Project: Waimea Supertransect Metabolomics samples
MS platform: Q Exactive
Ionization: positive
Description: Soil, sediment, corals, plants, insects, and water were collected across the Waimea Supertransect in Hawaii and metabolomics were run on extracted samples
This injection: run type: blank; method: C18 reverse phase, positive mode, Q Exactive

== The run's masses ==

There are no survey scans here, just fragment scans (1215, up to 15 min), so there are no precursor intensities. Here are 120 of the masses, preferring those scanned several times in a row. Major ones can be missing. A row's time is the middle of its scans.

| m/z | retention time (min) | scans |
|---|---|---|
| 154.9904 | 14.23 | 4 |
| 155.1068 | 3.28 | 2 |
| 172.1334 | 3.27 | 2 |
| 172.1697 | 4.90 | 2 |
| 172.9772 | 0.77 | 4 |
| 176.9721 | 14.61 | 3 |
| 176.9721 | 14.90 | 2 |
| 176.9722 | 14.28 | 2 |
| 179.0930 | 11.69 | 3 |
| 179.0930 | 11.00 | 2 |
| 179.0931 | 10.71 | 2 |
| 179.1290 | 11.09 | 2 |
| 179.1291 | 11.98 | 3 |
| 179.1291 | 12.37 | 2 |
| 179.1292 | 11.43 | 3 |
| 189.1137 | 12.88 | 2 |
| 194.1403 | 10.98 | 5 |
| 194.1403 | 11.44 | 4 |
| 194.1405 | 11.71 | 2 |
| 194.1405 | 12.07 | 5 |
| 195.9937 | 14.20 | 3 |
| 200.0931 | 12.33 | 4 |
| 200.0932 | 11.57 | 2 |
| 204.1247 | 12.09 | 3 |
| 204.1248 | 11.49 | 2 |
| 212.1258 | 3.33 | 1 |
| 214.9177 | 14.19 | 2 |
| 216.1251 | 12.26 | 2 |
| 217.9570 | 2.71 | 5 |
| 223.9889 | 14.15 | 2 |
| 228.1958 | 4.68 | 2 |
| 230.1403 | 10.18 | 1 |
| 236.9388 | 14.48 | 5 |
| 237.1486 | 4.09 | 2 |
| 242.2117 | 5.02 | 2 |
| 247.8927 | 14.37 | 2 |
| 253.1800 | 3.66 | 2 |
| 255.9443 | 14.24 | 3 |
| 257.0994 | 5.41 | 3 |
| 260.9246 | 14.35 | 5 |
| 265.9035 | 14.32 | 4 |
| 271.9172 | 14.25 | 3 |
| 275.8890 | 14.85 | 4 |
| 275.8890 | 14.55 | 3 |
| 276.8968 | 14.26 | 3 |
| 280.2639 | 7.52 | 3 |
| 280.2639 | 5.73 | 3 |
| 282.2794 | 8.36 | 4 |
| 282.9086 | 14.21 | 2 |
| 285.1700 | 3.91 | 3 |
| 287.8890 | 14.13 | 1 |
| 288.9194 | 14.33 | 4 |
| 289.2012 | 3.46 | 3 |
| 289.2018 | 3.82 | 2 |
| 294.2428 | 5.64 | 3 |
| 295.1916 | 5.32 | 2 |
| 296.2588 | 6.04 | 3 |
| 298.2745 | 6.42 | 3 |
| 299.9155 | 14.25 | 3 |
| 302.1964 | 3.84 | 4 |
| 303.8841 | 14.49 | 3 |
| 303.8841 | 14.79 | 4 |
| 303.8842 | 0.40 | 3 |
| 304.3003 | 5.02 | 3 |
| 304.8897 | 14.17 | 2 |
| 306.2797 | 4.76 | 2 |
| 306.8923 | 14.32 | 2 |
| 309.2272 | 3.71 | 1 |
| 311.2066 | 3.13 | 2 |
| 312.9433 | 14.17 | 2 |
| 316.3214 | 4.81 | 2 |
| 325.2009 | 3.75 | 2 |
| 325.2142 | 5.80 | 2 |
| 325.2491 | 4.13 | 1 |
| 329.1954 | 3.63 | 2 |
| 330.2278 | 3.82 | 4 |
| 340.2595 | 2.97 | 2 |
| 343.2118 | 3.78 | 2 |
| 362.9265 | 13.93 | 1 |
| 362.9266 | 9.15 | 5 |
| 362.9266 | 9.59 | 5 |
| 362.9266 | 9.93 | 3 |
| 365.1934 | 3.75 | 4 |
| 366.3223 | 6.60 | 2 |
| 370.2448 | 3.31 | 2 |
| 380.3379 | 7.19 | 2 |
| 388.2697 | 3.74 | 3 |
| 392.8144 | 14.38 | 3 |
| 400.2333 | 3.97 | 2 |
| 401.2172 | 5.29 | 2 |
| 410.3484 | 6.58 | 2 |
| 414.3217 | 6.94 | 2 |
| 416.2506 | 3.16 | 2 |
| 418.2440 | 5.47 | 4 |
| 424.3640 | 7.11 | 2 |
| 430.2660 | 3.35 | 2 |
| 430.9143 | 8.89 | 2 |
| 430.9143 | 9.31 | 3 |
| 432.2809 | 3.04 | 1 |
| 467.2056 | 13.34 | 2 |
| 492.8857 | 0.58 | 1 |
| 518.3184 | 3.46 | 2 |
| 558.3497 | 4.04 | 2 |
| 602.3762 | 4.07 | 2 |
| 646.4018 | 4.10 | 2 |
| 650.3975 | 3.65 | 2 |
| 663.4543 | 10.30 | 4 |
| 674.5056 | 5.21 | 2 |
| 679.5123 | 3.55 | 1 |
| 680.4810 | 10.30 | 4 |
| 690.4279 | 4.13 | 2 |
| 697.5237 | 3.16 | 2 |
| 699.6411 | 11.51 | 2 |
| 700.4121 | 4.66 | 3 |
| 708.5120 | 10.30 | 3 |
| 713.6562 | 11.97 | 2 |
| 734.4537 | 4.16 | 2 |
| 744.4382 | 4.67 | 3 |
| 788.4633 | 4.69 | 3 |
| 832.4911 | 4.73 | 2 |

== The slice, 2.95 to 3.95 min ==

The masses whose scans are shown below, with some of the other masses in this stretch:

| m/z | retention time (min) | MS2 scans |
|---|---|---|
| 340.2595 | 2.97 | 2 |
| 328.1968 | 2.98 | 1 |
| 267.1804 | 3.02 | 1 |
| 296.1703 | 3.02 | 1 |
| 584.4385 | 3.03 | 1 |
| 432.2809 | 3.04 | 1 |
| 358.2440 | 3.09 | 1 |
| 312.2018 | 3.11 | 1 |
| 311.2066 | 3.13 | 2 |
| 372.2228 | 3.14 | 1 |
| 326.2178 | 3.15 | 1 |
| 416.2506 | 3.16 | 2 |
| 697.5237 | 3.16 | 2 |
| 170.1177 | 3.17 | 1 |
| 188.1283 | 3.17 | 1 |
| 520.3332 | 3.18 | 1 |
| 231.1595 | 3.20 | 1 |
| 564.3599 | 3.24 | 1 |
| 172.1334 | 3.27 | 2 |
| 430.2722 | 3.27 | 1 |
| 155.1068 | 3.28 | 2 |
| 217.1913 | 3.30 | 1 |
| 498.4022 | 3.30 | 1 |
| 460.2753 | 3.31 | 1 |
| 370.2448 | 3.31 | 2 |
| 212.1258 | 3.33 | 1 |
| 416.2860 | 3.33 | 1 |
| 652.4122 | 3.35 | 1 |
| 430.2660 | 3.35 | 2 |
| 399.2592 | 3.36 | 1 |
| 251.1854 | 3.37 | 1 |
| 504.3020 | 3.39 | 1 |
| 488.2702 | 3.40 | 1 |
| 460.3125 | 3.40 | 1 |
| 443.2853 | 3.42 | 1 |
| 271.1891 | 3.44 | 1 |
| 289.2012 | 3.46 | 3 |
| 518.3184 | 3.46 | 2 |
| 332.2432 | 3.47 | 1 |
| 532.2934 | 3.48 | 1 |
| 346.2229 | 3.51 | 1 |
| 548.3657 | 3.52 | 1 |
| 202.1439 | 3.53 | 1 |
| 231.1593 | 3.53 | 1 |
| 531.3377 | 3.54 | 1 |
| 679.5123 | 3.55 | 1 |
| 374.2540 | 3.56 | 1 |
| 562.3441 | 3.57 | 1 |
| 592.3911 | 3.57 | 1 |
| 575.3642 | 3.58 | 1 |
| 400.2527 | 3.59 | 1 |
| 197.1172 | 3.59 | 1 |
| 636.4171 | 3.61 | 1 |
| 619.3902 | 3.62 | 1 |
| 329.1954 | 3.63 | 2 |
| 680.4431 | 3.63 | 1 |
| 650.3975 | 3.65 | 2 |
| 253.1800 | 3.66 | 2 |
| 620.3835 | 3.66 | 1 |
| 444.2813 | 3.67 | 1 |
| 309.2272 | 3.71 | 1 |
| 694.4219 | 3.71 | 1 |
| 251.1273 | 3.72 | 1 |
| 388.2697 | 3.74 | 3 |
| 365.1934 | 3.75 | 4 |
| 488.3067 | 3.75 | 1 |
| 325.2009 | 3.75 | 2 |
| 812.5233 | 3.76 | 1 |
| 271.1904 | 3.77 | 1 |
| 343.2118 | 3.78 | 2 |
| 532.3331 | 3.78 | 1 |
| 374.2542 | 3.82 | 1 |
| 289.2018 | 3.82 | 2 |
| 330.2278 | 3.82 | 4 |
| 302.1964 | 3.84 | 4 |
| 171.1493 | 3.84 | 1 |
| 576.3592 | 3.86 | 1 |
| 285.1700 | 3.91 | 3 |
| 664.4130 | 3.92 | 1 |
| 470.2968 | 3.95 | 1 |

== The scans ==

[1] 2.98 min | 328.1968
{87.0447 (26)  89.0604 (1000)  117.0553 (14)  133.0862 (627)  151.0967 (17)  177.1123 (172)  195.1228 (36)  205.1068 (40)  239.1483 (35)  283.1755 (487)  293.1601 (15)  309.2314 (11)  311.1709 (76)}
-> [M+NH4]+ of C13H26O8, probably O=COCCOCCOCCOCCOCCOCCO. Estimated probability 0.74.
Structure candidates for C13H26O8 [M+NH4]+, most likely first:
  74% O=COCCOCCOCCOCCOCCOCCO
  26% other
Peak assignments:
  311.1709: C13H27O8+
  283.1755: C12H27O7+
  177.1123: C8H17O4+ (piece *CCOCCOCCOCCO)
  133.0862: C6H13O3+ (piece *CCOCCOCCO)
  89.0604: C4H9O2+ (piece *CCOCCO)

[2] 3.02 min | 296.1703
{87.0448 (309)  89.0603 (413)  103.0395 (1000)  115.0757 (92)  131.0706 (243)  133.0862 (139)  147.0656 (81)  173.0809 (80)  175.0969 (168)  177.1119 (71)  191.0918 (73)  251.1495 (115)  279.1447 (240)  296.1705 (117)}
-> Tentatively 1,4,7,10,13,16-hexaoxacyclooctadecan-2-one, O=C1COCCOCCOCCOCCOCCO1 (C12H22O7, [M+NH4]+). Estimated probability 0.65.
Structure candidates for C12H22O7 [M+NH4]+, most likely first:
  65% 1,4,7,10,13,16-hexaoxacyclooctadecan-2-one, O=C1COCCOCCOCCOCCOCCO1
  35% other
Peak assignments:
  296.1705: precursor
  279.1447: C12H23O7+
  251.1495: C11H23O6+
  191.0918: C8H15O5+
  175.0969: C8H15O4+
  147.0656: C6H11O4+
  133.0862: C6H13O3+
  131.0706: C6H11O3+
  115.0757: C6H11O2+
  103.0395: C4H7O3+
  89.0603: C4H9O2+
  87.0448: C4H7O2+

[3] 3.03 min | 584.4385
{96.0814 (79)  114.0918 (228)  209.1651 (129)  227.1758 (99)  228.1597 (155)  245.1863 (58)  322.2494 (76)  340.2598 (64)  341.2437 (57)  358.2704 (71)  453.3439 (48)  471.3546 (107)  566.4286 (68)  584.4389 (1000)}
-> [M+H]+ of C30H57N5O6, probably NCCCCCC(=O)NCCCCCC(=O)NCCCCCC(=O)NCCCCCC(=O)NCCCCCC(=O)O. Estimated probability 0.80. Likely class: Fatty Acyls.
Structure candidates for C30H57N5O6 [M+H]+, most likely first:
  80% NCCCCCC(=O)NCCCCCC(=O)NCCCCCC(=O)NCCCCCC(=O)NCCCCCC(=O)O
  20% other
Peak assignments:
  584.4389: precursor
  566.4286: C30H56N5O5+
  471.3546: C24H47N4O5+ (piece *NCCCCCC(=O)NCCCCCC(=O)NCCCCCC(=O)NCCCCCC(=O)O)
  453.3439: C24H45N4O4+ (piece *C(=O)CCCCCNC(=O)CCCCCNC(=O)CCCCCNC(=O)CCCCCN)
  358.2704: C18H36N3O4+ (piece *NCCCCCC(=O)NCCCCCC(=O)NCCCCCC(=O)O)
  340.2598: C18H34N3O3+ (piece *C(=O)CCCCCNC(=O)CCCCCNC(=O)CCCCCN)
  322.2494: C18H32N3O2+
  245.1863: C12H25N2O3+ (piece *NCCCCCC(=O)NCCCCCC(=O)O)
  228.1597: C12H22NO3+ (piece *CCCCCC(=O)NCCCCCC(=O)O)
  227.1758: C12H23N2O2+ (piece *C(=O)CCCCCNC(=O)CCCCCN)
  209.1651: C12H21N2O+
  114.0918: C6H12NO+ (piece *C(=O)CCCCCN)
  96.0814: C6H10N+

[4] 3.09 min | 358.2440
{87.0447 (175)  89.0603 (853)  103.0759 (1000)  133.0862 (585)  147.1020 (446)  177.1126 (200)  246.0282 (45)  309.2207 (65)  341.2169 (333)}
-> [M+NH4]+ of C15H32O8, probably COCCOCCOCCOCCOCCOCCOCCO. Estimated probability 0.76. Likely class: Organooxygen compounds.
Structure candidates for C15H32O8 [M+NH4]+, most likely first:
  76% COCCOCCOCCOCCOCCOCCOCCO
  24% other
Peak assignments:
  341.2169: C15H33O8+
  177.1126: C8H17O4+
  147.1020: C7H15O3+ (piece *CCOCCOCCOC)
  133.0862: C6H13O3+
  103.0759: C5H11O2+ (piece *CCOCCOC)
  89.0603: C4H9O2+
  87.0447: C4H7O2+

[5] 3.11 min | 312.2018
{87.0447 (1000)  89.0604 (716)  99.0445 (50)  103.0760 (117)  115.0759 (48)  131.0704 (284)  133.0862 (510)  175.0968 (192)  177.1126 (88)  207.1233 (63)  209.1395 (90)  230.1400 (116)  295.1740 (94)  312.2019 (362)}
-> Likely formula C13H26O7 ([M+NH4]+, ion C13H30NO7+). Estimated probability 0.79.
Structure candidates for C13H26O7 [M+NH4]+, most likely first:
  29% COCCOCCOCCOCCOCCC(=O)OC
  4% OCCOCCOCCOCCOCCOCC1CO1
  4% COCCOCCOCCOCCOCCOCC=O
  63% other
Peak assignments:
  312.2019: precursor
  230.1400: C11H20NO4+
  209.1395: C9H21O5+
  207.1233: C9H19O5+
  177.1126: C8H17O4+
  133.0862: C6H13O3+
  131.0704: C6H11O3+
  115.0759: C6H11O2+
  103.0760: C5H11O2+
  99.0445: C5H7O2+
  89.0604: C4H9O2+
  87.0447: C4H7O2+

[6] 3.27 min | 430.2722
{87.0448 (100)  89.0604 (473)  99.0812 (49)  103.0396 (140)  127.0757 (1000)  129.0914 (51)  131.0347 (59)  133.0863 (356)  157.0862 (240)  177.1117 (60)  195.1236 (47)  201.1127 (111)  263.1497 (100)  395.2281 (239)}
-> Fragments with one fitting formula: 103.0396 C4H7O3+, 89.0604 C4H9O2+, 87.0448 C4H7O2+. Commonly read as 89.0604 (polyethylene glycol unit), though other structures fit. Ranked ion formulas (unconfirmed): C22H41NO5P+ 0.12.

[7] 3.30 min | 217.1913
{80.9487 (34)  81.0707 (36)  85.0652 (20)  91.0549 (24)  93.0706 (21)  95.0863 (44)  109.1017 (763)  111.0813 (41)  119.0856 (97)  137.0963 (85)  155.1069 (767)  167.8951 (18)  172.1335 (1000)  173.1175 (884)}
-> Possibly a dimer of the ion at 109.1017. Neutral losses: C2H7N to 172.1335. Fragments with one fitting formula: 109.1017 C8H13+.

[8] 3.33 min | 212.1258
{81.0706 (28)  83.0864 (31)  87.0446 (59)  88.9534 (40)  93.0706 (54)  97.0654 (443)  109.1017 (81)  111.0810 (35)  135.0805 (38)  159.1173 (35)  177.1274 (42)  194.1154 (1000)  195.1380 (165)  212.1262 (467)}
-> Best ion formula, uncertain: C9H19NNaO3+. A better scan would help confirm this. Estimated probability 0.72.
Peak assignments:
  212.1262: precursor
  194.1154: C9H17NNaO2+
  109.1017: C8H13+
  97.0654: C6H9O+
  93.0706: C7H9+
  87.0446: C4H7O2+

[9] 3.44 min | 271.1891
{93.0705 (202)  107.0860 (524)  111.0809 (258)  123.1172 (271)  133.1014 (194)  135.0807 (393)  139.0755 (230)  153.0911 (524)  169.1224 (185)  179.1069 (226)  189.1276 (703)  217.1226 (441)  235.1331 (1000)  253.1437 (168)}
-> Composition C15H27O4+; not identified further. May be an in-source fragment. Estimated probability 1.00.
Peak assignments:
  189.1276: C13H17O+
  169.1224: C10H17O2+
  153.0911: C9H13O2+
  139.0755: C8H11O2+
  135.0807: C9H11O+
  133.1014: C10H13+
  123.1172: C9H15+
  111.0809: C7H11O+
  107.0860: C8H11+
  93.0705: C7H9+

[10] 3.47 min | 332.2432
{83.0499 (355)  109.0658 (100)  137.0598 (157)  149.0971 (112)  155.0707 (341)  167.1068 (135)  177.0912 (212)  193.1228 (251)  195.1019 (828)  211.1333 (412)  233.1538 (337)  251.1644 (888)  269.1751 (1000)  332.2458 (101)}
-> Likely formula C17H30O5 ([M+NH4]+, ion C17H34NO5+). Estimated probability 0.80.
Peak assignments:
  332.2458: precursor
  269.1751: C15H25O4+
  251.1644: C15H23O3+
  233.1538: C15H21O2+
  177.0912: C11H13O2+
  167.1068: C10H15O2+
  155.0707: C8H11O3+
  149.0971: C10H13O+
  137.0598: C8H9O2+
  109.0658: C7H9O+
  83.0499: C5H7O+

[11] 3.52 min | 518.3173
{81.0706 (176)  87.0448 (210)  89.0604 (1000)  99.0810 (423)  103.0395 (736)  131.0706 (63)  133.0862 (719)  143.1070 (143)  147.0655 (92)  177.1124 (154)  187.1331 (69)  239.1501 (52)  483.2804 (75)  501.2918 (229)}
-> Likely formula C22H44O12 ([M+NH4]+, ion C22H48NO12+). Estimated probability 1.00.
Peak assignments:
  501.2918: C22H45O12+
  483.2804: C22H43O11+
  239.1501: C10H23O6+
  187.1331: C10H19O3+
  177.1124: C8H17O4+
  147.0655: C6H11O4+
  143.1070: C8H15O2+
  133.0862: C6H13O3+
  131.0706: C6H11O3+
  103.0395: C4H7O3+
  99.0810: C6H11O+
  89.0604: C4H9O2+
  87.0448: C4H7O2+
  81.0706: C6H9+

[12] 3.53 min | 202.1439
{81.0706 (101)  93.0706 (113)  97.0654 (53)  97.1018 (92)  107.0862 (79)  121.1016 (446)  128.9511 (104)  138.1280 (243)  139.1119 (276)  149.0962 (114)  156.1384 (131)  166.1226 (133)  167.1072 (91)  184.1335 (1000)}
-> Tentatively 10-amino-10-oxodecanoic acid, NC(=O)CCCCCCCCC(=O)O (C10H19NO3, [M+H]+). Estimated probability 0.62.
Structure candidates for C10H19NO3 [M+H]+, most likely first:
  62% 10-amino-10-oxodecanoic acid, NC(=O)CCCCCCCCC(=O)O
  8% 8-amino-3,6-dimethyl-8-oxooctanoic acid, CC(CCC(C)CC(=O)O)CC(N)=O
  30% other
Peak assignments:
  184.1335: C10H18NO2+
  167.1072: C10H15O2+
  166.1226: C10H16NO+
  156.1384: C9H18NO+
  149.0962: C10H13O+
  139.1119: C9H15O+
  138.1280: C9H16N+
  121.1016: C9H13+
  107.0862: C8H11+
  97.1018: C7H13+
  97.0654: C6H9O+
  93.0706: C7H9+
  81.0706: C6H9+

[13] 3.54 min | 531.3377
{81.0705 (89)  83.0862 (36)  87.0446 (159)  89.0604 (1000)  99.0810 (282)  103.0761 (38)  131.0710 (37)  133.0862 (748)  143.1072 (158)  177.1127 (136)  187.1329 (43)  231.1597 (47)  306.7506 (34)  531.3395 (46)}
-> Likely formula C24H50O12 ([M+H]+, ion C24H51O12+). Estimated probability 0.79.
Structure candidates for C24H50O12 [M+H]+, most likely first:
  12% CCC(COCCOCCOCCO)(COCCOCCOCCO)COCCOCCOCCO
  5% OCCOCCOCCOCCOCCOCCCCC(O)COCCOCCOCCOCCO (in silico)
  83% other
Peak assignments:
  531.3395: precursor
  231.1597: C12H23O4+
  187.1329: C10H19O3+
  177.1127: C8H17O4+
  143.1072: C8H15O2+
  133.0862: C6H13O3+
  99.0810: C6H11O+
  89.0604: C4H9O2+
  87.0446: C4H7O2+
  81.0705: C6H9+

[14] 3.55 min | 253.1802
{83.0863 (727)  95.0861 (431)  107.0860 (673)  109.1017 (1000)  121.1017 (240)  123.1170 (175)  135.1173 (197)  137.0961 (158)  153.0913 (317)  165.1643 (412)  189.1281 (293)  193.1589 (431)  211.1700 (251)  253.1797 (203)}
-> Composition C15H25O3+; not identified further. Estimated probability 1.00.
Peak assignments:
  253.1797: precursor
  211.1700: C13H23O2+
  193.1589: C13H21O+
  189.1281: C13H17O+
  165.1643: C12H21+
  153.0913: C9H13O2+
  137.0961: C9H13O+
  135.1173: C10H15+
  123.1170: C9H15+
  121.1017: C9H13+
  109.1017: C8H13+
  107.0860: C8H11+
  95.0861: C7H11+
  83.0863: C6H11+

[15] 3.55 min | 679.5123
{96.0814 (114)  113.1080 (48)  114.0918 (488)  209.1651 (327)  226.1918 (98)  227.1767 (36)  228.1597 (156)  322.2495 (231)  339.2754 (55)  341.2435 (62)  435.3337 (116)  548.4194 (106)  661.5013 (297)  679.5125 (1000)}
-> Best ion formula, uncertain: C36H67N6O6+. A better scan would help confirm this. Estimated probability 0.87.
Peak assignments:
  679.5125: precursor
  661.5013: C36H65N6O5+
  548.4194: C30H54N5O4+
  435.3337: C24H43N4O3+
  339.2754: C18H35N4O2+
  322.2495: C18H32N3O2+
  228.1597: C12H22NO3+
  227.1767: C12H23N2O2+
  226.1918: C12H24N3O+
  209.1651: C12H21N2O+
  114.0918: C6H12NO+
  113.1080: C6H13N2+
  96.0814: C6H10N+

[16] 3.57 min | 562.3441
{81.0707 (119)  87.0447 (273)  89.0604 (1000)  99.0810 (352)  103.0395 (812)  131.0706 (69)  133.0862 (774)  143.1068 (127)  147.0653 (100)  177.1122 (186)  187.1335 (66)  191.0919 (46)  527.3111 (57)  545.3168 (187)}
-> Likely formula C24H48O13 ([M+NH4]+, ion C24H52NO13+). Estimated probability 1.00.
Peak assignments:
  545.3168: C24H49O13+
  527.3111: C24H47O12+
  191.0919: C8H15O5+
  187.1335: C10H19O3+
  177.1122: C8H17O4+
  147.0653: C6H11O4+
  143.1068: C8H15O2+
  133.0862: C6H13O3+
  131.0706: C6H11O3+
  103.0395: C4H7O3+
  99.0810: C6H11O+
  89.0604: C4H9O2+
  87.0447: C4H7O2+
  81.0707: C6H9+

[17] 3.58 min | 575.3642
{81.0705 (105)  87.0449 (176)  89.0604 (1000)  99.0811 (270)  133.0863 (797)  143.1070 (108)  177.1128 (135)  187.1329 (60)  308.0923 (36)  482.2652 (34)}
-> Likely formula C26H54O13 ([M+H]+, ion C26H55O13+). Estimated probability 0.81.
Structure candidates for C26H54O13 [M+H]+, most likely first:
  11% CCC(CO)(COCCOCCOCCOCCOCCO)COCCOCCOCCOCCOCCO (in silico)
  89% other
Peak assignments:
  187.1329: C10H19O3+
  177.1128: C8H17O4+
  143.1070: C8H15O2+
  133.0863: C6H13O3+
  99.0811: C6H11O+
  89.0604: C4H9O2+
  87.0449: C4H7O2+
  81.0705: C6H9+

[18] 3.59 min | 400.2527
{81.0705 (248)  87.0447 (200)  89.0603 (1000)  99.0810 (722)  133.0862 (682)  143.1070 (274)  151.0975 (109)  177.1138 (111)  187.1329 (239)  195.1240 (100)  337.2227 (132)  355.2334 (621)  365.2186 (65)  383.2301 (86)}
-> Likely formula C17H34O9 ([M+NH4]+, ion C17H38NO9+). Estimated probability 0.95.
Peak assignments:
  383.2301: C17H35O9+
  365.2186: C17H33O8+
  355.2334: C16H35O8+
  337.2227: C16H33O7+
  195.1240: C8H19O5+
  187.1329: C10H19O3+
  177.1138: C8H17O4+
  151.0975: C6H15O4+
  143.1070: C8H15O2+
  133.0862: C6H13O3+
  99.0810: C6H11O+
  89.0603: C4H9O2+
  87.0447: C4H7O2+
  81.0705: C6H9+

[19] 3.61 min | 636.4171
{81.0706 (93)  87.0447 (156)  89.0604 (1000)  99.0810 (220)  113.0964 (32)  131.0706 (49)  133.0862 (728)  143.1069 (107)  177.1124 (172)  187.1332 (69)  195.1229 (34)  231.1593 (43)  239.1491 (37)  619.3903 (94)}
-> Likely formula C28H58O14 ([M+NH4]+, ion C28H62NO14+). Estimated probability 0.99.
Peak assignments:
  619.3903: C28H59O14+
  231.1593: C12H23O4+
  187.1332: C10H19O3+
  177.1124: C8H17O4+
  143.1069: C8H15O2+
  133.0862: C6H13O3+
  131.0706: C6H11O3+
  99.0810: C6H11O+
  89.0604: C4H9O2+
  87.0447: C4H7O2+
  81.0706: C6H9+

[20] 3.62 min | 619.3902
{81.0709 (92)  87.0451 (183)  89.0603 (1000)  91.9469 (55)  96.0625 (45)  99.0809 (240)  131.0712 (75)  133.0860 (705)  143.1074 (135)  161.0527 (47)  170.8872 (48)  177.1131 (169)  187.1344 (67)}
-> Comes out with scan 19, and together they fit one molecule, C28H58O14, as [M+NH4]+ there and [M+H]+ here. That would make the ion C28H59O14+.
Peak assignments:
  187.1344: C10H19O3+
  177.1131: C8H17O4+
  143.1074: C8H15O2+
  133.0860: C6H13O3+
  131.0712: C6H11O3+
  99.0809: C6H11O+
  89.0603: C4H9O2+
  87.0451: C4H7O2+
  81.0709: C6H9+

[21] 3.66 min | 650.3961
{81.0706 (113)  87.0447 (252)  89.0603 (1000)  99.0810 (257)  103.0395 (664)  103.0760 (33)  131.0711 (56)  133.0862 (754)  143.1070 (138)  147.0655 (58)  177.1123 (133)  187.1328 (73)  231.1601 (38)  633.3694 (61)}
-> Likely formula C28H56O15 ([M+NH4]+, ion C28H60NO15+). Estimated probability 0.96.
Peak assignments:
  633.3694: C28H57O15+
  187.1328: C10H19O3+
  177.1123: C8H17O4+
  147.0655: C6H11O4+
  143.1070: C8H15O2+
  133.0862: C6H13O3+
  131.0711: C6H11O3+
  103.0395: C4H7O3+
  99.0810: C6H11O+
  89.0603: C4H9O2+
  87.0447: C4H7O2+
  81.0706: C6H9+

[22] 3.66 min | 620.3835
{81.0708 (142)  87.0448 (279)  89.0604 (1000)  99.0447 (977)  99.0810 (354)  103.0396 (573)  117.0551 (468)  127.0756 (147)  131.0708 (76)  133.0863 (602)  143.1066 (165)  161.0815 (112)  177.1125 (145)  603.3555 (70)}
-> Likely formula C27H54O14 ([M+NH4]+, ion C27H58NO14+). Estimated probability 0.99.
Peak assignments:
  177.1125: C8H17O4+
  161.0815: C7H13O4+
  143.1066: C8H15O2+
  133.0863: C6H13O3+
  131.0708: C6H11O3+
  127.0756: C7H11O2+
  117.0551: C5H9O3+
  103.0396: C4H7O3+
  99.0810: C6H11O+
  99.0447: C5H7O2+
  89.0604: C4H9O2+
  87.0448: C4H7O2+
  81.0708: C6H9+

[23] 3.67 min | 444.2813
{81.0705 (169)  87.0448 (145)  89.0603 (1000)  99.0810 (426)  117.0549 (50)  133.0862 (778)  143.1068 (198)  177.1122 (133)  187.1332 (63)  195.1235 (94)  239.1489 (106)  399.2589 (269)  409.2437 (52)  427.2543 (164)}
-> Likely formula C19H38O10 ([M+NH4]+, ion C19H42NO10+). Estimated probability 0.97.
Peak assignments:
  427.2543: C19H39O10+
  409.2437: C19H37O9+
  399.2589: C18H39O9+
  239.1489: C10H23O6+
  195.1235: C8H19O5+
  187.1332: C10H19O3+
  177.1122: C8H17O4+
  143.1068: C8H15O2+
  133.0862: C6H13O3+
  117.0549: C5H9O3+
  99.0810: C6H11O+
  89.0603: C4H9O2+
  87.0448: C4H7O2+
  81.0705: C6H9+

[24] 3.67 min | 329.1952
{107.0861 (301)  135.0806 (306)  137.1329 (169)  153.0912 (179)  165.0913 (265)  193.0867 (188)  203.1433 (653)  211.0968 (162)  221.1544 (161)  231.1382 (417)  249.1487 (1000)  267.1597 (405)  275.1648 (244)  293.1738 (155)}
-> Likely formula C17H28O6 ([M+H]+, ion C17H29O6+). Estimated probability 0.96.
Peak assignments:
  275.1648: C17H23O3+
  267.1597: C15H23O4+
  249.1487: C15H21O3+
  231.1382: C15H19O2+
  221.1544: C14H21O2+
  211.0968: C11H15O4+
  203.1433: C14H19O+
  165.0913: C10H13O2+
  153.0912: C9H13O2+
  137.1329: C10H17+
  135.0806: C9H11O+
  107.0861: C8H11+

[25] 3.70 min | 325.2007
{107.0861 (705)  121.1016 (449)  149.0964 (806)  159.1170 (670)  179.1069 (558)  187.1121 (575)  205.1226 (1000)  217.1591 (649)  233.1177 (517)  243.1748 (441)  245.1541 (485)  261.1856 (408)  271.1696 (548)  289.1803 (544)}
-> Composition C18H29O5+; not identified further. Estimated probability 1.00.
Peak assignments:
  289.1803: C18H25O3+
  271.1696: C18H23O2+
  261.1856: C17H25O2+
  245.1541: C16H21O2+
  243.1748: C17H23O+
  217.1591: C15H21O+
  205.1226: C13H17O2+
  179.1069: C11H15O2+
  159.1170: C12H15+
  149.0964: C10H13O+
  121.1016: C9H13+
  107.0861: C8H11+

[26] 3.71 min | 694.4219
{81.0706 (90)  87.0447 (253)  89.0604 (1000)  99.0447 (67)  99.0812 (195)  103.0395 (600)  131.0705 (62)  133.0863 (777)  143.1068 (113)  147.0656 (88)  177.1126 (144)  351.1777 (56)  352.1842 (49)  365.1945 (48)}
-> Likely formula C30H60O16 ([M+NH4]+, ion C30H64NO16+). Estimated probability 0.80.
Peak assignments:
  351.1777: C26H23O+
  177.1126: C8H17O4+
  147.0656: C6H11O4+
  143.1068: C8H15O2+
  133.0863: C6H13O3+
  131.0705: C6H11O3+
  103.0395: C4H7O3+
  99.0812: C6H11O+
  99.0447: C5H7O2+
  89.0604: C4H9O2+
  87.0447: C4H7O2+
  81.0706: C6H9+

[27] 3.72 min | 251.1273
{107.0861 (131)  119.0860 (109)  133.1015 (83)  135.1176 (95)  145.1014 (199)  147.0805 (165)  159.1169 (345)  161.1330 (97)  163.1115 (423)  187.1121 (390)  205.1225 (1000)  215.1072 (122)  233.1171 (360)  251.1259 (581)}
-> Neutral losses: H2O to 233.1171, 2 H2O to 215.1072, CH2O2 to 205.1225, CH2O2 + H2O to 187.1121. Fragments with one fitting formula: 161.1330 C12H17+, 159.1169 C12H15+, 145.1014 C11H13+, 135.1176 C10H15+, 133.1015 C10H13+, 119.0860 C9H11+, 107.0861 C8H11+.

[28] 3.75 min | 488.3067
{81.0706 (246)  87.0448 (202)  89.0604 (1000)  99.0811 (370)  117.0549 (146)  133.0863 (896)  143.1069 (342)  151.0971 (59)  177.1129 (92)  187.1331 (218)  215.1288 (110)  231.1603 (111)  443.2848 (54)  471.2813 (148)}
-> Likely formula C21H42O11 ([M+NH4]+, ion C21H46NO11+). Estimated probability 0.93.
Peak assignments:
  471.2813: C21H43O11+
  443.2848: C20H43O10+
  231.1603: C12H23O4+
  215.1288: C11H19O4+
  187.1331: C10H19O3+
  177.1129: C8H17O4+
  151.0971: C6H15O4+
  143.1069: C8H15O2+
  133.0863: C6H13O3+
  117.0549: C5H9O3+
  99.0811: C6H11O+
  89.0604: C4H9O2+
  87.0448: C4H7O2+
  81.0706: C6H9+

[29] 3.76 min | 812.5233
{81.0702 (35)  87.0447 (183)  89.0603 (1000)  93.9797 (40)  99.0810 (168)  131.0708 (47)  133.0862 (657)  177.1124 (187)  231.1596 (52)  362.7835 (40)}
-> Likely formula C36H74O18 ([M+NH4]+, ion C36H78NO18+). Estimated probability 0.90.
Peak assignments:
  231.1596: C12H23O4+
  177.1124: C8H17O4+
  133.0862: C6H13O3+
  131.0708: C6H11O3+
  99.0810: C6H11O+
  89.0603: C4H9O2+
  87.0447: C4H7O2+

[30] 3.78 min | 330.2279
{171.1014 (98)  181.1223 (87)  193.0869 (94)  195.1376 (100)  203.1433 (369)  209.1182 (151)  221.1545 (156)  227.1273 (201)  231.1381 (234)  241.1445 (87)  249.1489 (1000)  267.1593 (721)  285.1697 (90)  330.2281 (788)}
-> Tentatively Arteether, CCOC1OC2OC3(C)CCC4C(C)CCC(C1C)C24OO3 (C17H28O5, [M+NH4]+). Estimated probability 0.63.
Structure candidates for C17H28O5 [M+NH4]+, most likely first:
  63% Arteether, CCOC1OC2OC3(C)CCC4C(C)CCC(C1C)C24OO3
  5% ethyl 4,5-dioxo-2,3-dipentyloxolane-2-carboxylate, CCCCCC1C(=O)C(=O)OC1(CCCCC)C(=O)OCC
  4% CCOC1CC2C(C)CCC3C(C)COC4OC1(C)OOC432
  28% other
Peak assignments:
  330.2281: precursor
  285.1697: C15H25O5+
  267.1593: C15H23O4+
  249.1489: C15H21O3+
  241.1445: C13H21O4+
  231.1381: C15H19O2+
  221.1545: C14H21O2+
  203.1433: C14H19O+
  181.1223: C11H17O2+
  171.1014: C9H15O3+

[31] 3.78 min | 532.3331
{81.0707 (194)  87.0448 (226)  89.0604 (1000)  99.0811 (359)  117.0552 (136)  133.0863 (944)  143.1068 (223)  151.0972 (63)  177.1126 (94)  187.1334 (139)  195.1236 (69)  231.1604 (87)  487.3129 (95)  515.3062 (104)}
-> Likely formula C23H46O12 ([M+NH4]+, ion C23H50NO12+). Estimated probability 0.97.
Peak assignments:
  515.3062: C23H47O12+
  487.3129: C22H47O11+
  231.1604: C12H23O4+
  195.1236: C8H19O5+
  187.1334: C10H19O3+
  177.1126: C8H17O4+
  151.0972: C6H15O4+
  143.1068: C8H15O2+
  133.0863: C6H13O3+
  117.0552: C5H9O3+
  99.0811: C6H11O+
  89.0604: C4H9O2+
  87.0448: C4H7O2+
  81.0707: C6H9+

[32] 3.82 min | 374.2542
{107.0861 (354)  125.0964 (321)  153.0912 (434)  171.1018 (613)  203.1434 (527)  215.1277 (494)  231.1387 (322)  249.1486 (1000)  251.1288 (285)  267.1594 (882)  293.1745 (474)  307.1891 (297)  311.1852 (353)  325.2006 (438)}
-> Likely calcium adduct ion: CaC14H39N4O3Na+. Estimated probability 0.54.

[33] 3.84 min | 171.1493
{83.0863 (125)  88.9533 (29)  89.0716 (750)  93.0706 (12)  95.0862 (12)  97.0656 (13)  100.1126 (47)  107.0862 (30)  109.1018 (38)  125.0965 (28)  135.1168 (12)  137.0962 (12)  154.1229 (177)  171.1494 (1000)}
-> Likely formula C9H18N2O ([M+H]+, ion C9H19N2O+). Estimated probability 0.98.
Structure candidates for C9H18N2O [M+H]+, most likely first:
  9% 2-amino-N-cyclohexylpropanamide, CC(N)C(=O)NC1CCCCC1
  5% 3-amino-N-cyclohexylpropanamide, NCCC(=O)NC1CCCCC1
  4% 3-(cyclohexylamino)propanamide, NC(=O)CCNC1CCCCC1
  82% other
Peak assignments:
  171.1494: precursor
  154.1229: C9H16NO+
  109.1018: C8H13+
  107.0862: C8H11+
  100.1126: C6H14N+
  89.0716: C3H9N2O+
  83.0863: C6H11+

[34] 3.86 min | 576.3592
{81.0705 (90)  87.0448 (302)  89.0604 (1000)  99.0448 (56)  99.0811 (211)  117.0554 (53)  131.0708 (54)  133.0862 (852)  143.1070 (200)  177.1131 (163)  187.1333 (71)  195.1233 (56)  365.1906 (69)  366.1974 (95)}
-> Likely formula C25H50O13 ([M+NH4]+, ion C25H54NO13+). Estimated probability 0.96.
Peak assignments:
  195.1233: C8H19O5+
  187.1333: C10H19O3+
  177.1131: C8H17O4+
  143.1070: C8H15O2+
  133.0862: C6H13O3+
  131.0708: C6H11O3+
  117.0554: C5H9O3+
  99.0811: C6H11O+
  99.0448: C5H7O2+
  89.0604: C4H9O2+
  87.0448: C4H7O2+
  81.0705: C6H9+

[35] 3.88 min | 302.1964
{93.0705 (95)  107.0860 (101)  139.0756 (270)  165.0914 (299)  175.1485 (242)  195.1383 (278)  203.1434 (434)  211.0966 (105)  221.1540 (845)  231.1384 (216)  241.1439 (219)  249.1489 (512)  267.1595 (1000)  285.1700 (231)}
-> Composition C15H28NO5+; not identified further. Estimated probability 1.00.
Peak assignments:
  285.1700: C15H25O5+
  267.1595: C15H23O4+
  249.1489: C15H21O3+
  241.1439: C13H21O4+
  231.1384: C15H19O2+
  221.1540: C14H21O2+
  203.1434: C14H19O+
  195.1383: C12H19O2+
  175.1485: C13H19+
  165.0914: C10H13O2+
  139.0756: C8H11O2+
  107.0860: C8H11+
  93.0705: C7H9+

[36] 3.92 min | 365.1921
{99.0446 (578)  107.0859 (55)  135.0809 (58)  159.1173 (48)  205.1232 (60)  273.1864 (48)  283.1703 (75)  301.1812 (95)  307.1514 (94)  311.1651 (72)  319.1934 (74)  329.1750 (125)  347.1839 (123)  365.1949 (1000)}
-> Likely formula C18H30O6 ([M+Na]+, ion C18H30NaO6+). A better scan would help confirm this. Estimated probability 0.85.
Peak assignments:
  365.1949: precursor
  347.1839: C18H28NaO5+
  307.1514: C15H24NaO5+
  273.1864: C18H25O2+
  205.1232: C13H17O2+
  159.1173: C12H15+
  135.0809: C9H11O+
  107.0859: C8H11+
  99.0446: C5H7O2+

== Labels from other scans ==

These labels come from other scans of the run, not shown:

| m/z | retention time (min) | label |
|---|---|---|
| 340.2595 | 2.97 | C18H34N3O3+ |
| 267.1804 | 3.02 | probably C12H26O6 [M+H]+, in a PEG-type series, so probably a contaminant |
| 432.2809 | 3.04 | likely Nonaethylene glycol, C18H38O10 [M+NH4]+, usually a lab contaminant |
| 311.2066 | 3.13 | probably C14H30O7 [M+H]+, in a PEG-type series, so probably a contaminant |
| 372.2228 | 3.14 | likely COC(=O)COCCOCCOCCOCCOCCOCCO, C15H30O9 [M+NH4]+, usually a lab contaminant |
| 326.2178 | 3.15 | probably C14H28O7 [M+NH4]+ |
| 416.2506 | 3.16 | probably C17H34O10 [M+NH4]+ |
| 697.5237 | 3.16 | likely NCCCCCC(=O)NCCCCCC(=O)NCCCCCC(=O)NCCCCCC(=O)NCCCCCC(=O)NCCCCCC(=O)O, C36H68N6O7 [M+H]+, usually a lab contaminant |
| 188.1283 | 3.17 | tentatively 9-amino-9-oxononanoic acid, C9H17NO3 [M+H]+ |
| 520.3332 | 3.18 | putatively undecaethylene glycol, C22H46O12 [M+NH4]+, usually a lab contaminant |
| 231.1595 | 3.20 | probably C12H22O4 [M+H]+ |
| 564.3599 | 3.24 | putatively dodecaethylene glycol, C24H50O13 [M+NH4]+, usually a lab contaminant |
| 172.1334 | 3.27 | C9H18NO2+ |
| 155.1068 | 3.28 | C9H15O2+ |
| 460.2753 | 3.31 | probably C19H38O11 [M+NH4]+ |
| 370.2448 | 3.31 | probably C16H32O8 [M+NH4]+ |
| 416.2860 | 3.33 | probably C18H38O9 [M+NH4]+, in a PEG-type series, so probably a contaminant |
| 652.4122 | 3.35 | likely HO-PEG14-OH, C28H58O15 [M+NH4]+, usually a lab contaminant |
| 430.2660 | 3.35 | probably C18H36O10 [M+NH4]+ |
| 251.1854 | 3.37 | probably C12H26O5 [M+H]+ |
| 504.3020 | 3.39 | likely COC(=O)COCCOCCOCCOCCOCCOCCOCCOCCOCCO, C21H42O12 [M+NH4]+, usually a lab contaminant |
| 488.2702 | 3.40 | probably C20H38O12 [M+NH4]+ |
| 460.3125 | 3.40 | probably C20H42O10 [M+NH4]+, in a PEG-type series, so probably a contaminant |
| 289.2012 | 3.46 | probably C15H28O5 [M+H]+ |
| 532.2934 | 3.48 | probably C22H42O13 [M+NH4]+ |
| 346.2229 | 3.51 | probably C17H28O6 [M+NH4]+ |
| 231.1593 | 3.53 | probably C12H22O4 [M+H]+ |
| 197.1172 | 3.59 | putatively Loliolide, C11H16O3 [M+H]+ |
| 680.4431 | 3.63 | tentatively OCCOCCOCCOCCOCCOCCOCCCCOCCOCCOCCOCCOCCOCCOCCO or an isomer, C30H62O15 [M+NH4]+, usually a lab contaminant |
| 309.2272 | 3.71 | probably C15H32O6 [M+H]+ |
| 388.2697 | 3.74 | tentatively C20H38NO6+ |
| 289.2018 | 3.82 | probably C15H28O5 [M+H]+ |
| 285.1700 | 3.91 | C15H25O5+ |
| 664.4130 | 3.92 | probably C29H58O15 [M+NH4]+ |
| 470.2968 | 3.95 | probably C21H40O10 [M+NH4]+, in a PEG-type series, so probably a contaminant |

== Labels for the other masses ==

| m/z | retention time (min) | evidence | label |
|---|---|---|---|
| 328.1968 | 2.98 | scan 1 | likely O=COCCOCCOCCOCCOCCOCCO, C13H26O8 [M+NH4]+, usually a lab contaminant |
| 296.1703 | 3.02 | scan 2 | tentatively 1,4,7,10,13,16-hexaoxacyclooctadecan-2-one, C12H22O7 [M+NH4]+, usually a lab contaminant |
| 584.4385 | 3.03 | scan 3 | likely NCCCCCC(=O)NCCCCCC(=O)NCCCCCC(=O)NCCCCCC(=O)NCCCCCC(=O)O, C30H57N5O6 [M+H]+, usually a lab contaminant |
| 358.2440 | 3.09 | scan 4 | likely COCCOCCOCCOCCOCCOCCOCCO, C15H32O8 [M+NH4]+, usually a lab contaminant |
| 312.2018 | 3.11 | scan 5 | probably C13H26O7 [M+NH4]+ |
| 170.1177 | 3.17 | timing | probably [M+H-H2O]+ of the molecule that gives 188.1283 (tentatively 9-amino-9-oxononanoic acid) |
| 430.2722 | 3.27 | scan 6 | unknown |
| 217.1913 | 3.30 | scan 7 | unknown |
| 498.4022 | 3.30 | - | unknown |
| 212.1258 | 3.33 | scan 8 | tentatively C9H19NNaO3+ |
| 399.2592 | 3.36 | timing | probably [M+H]+ of the molecule that gives 416.2860 (C18H38O9), in a PEG-type series, so probably a contaminant |
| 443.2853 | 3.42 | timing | probably [M+H]+ of the molecule that gives 460.3125 (C20H42O10), in a PEG-type series, so probably a contaminant |
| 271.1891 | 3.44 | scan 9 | C15H27O4+ |
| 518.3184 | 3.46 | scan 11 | probably C22H44O12 [M+NH4]+ |
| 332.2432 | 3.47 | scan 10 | probably C17H30O5 [M+NH4]+ |
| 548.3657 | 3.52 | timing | probably [M+NH4]+ of the molecule that gives 531.3377 (C24H50O12), in a PEG-type series, so probably a contaminant |
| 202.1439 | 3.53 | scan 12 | tentatively 10-amino-10-oxodecanoic acid, C10H19NO3 [M+H]+ |
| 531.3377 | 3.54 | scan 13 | probably C24H50O12 [M+H]+, in a PEG-type series, so probably a contaminant |
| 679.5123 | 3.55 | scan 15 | tentatively C36H67N6O6+ |
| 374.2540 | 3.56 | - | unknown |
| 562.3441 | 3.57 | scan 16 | probably C24H48O13 [M+NH4]+ |
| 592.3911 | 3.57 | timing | probably [M+NH4]+ of the molecule that gives 575.3642 (C26H54O13), in a PEG-type series, so probably a contaminant |
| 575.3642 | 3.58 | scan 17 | probably C26H54O13 [M+H]+, in a PEG-type series, so probably a contaminant |
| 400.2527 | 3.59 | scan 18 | probably C17H34O9 [M+NH4]+ |
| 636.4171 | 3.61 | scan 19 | probably C28H58O14 [M+NH4]+, in a PEG-type series, so probably a contaminant |
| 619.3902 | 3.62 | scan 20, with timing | probably [M+H]+ of the molecule that gives 636.4171 (C28H58O14), in a PEG-type series, so probably a contaminant |
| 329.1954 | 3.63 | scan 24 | probably C17H28O6 [M+H]+ |
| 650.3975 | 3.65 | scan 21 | probably C28H56O15 [M+NH4]+ |
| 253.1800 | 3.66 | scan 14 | C15H25O3+ |
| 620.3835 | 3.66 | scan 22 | probably C27H54O14 [M+NH4]+, in a PEG-type series, so probably a contaminant |
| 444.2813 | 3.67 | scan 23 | probably C19H38O10 [M+NH4]+, in a PEG-type series, so probably a contaminant |
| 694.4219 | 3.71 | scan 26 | probably C30H60O16 [M+NH4]+ |
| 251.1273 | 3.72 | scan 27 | unknown |
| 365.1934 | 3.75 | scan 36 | probably C18H30O6 [M+Na]+ |
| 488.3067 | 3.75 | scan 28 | probably C21H42O11 [M+NH4]+, in a PEG-type series, so probably a contaminant |
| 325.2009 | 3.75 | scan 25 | C18H29O5+ |
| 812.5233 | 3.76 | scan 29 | probably C36H74O18 [M+NH4]+ |
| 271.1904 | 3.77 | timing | probably [M+H-H2O]+ of the molecule that gives 289.2018 (C15H28O5) |
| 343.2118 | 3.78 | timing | probably [M+H]+ of the molecule that gives 365.1934 (C18H30O6) |
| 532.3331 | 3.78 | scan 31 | probably C23H46O12 [M+NH4]+, in a PEG-type series, so probably a contaminant |
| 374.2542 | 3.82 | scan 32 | probably a calcium adduct ion |
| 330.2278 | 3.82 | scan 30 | tentatively Arteether, C17H28O5 [M+NH4]+ |
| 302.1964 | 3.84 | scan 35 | C15H28NO5+ |
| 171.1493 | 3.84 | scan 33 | probably C9H18N2O [M+H]+ |
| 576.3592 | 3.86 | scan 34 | probably C25H50O13 [M+NH4]+, in a PEG-type series, so probably a contaminant |

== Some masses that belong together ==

- At 3.17 min, 2 masses probably come from one molecule, tentatively 9-amino-9-oxononanoic acid (C9H17NO3): 188.1283 [M+H]+ and 170.1177 [M+H-H2O]+.
- At 3.33 min, 2 masses probably come from one molecule, C18H38O9, in a PEG-type series, so probably a contaminant: 416.2860 [M+NH4]+ and 399.2592 [M+H]+.
- At 3.40 min, 2 masses probably come from one molecule, C20H42O10, in a PEG-type series, so probably a contaminant: 460.3125 [M+NH4]+ and 443.2853 [M+H]+.
- At 3.54 min, 2 masses probably come from one molecule, C24H50O12, in a PEG-type series, so probably a contaminant: 531.3377 [M+H]+ and 548.3657 [M+NH4]+.
- At 3.58 min, 2 masses probably come from one molecule, C26H54O13, in a PEG-type series, so probably a contaminant: 575.3642 [M+H]+ and 592.3911 [M+NH4]+.
- At 3.61 min, 2 masses probably come from one molecule, C28H58O14, in a PEG-type series, so probably a contaminant: 636.4171 [M+NH4]+ and 619.3902 [M+H]+.
- At 3.75 min, 2 masses probably come from one molecule, C18H30O6: 365.1934 [M+Na]+ and 343.2118 [M+H]+.
- At 3.82 min, 2 masses probably come from one molecule, C15H28O5: 289.2018 [M+H]+ and 271.1904 [M+H-H2O]+.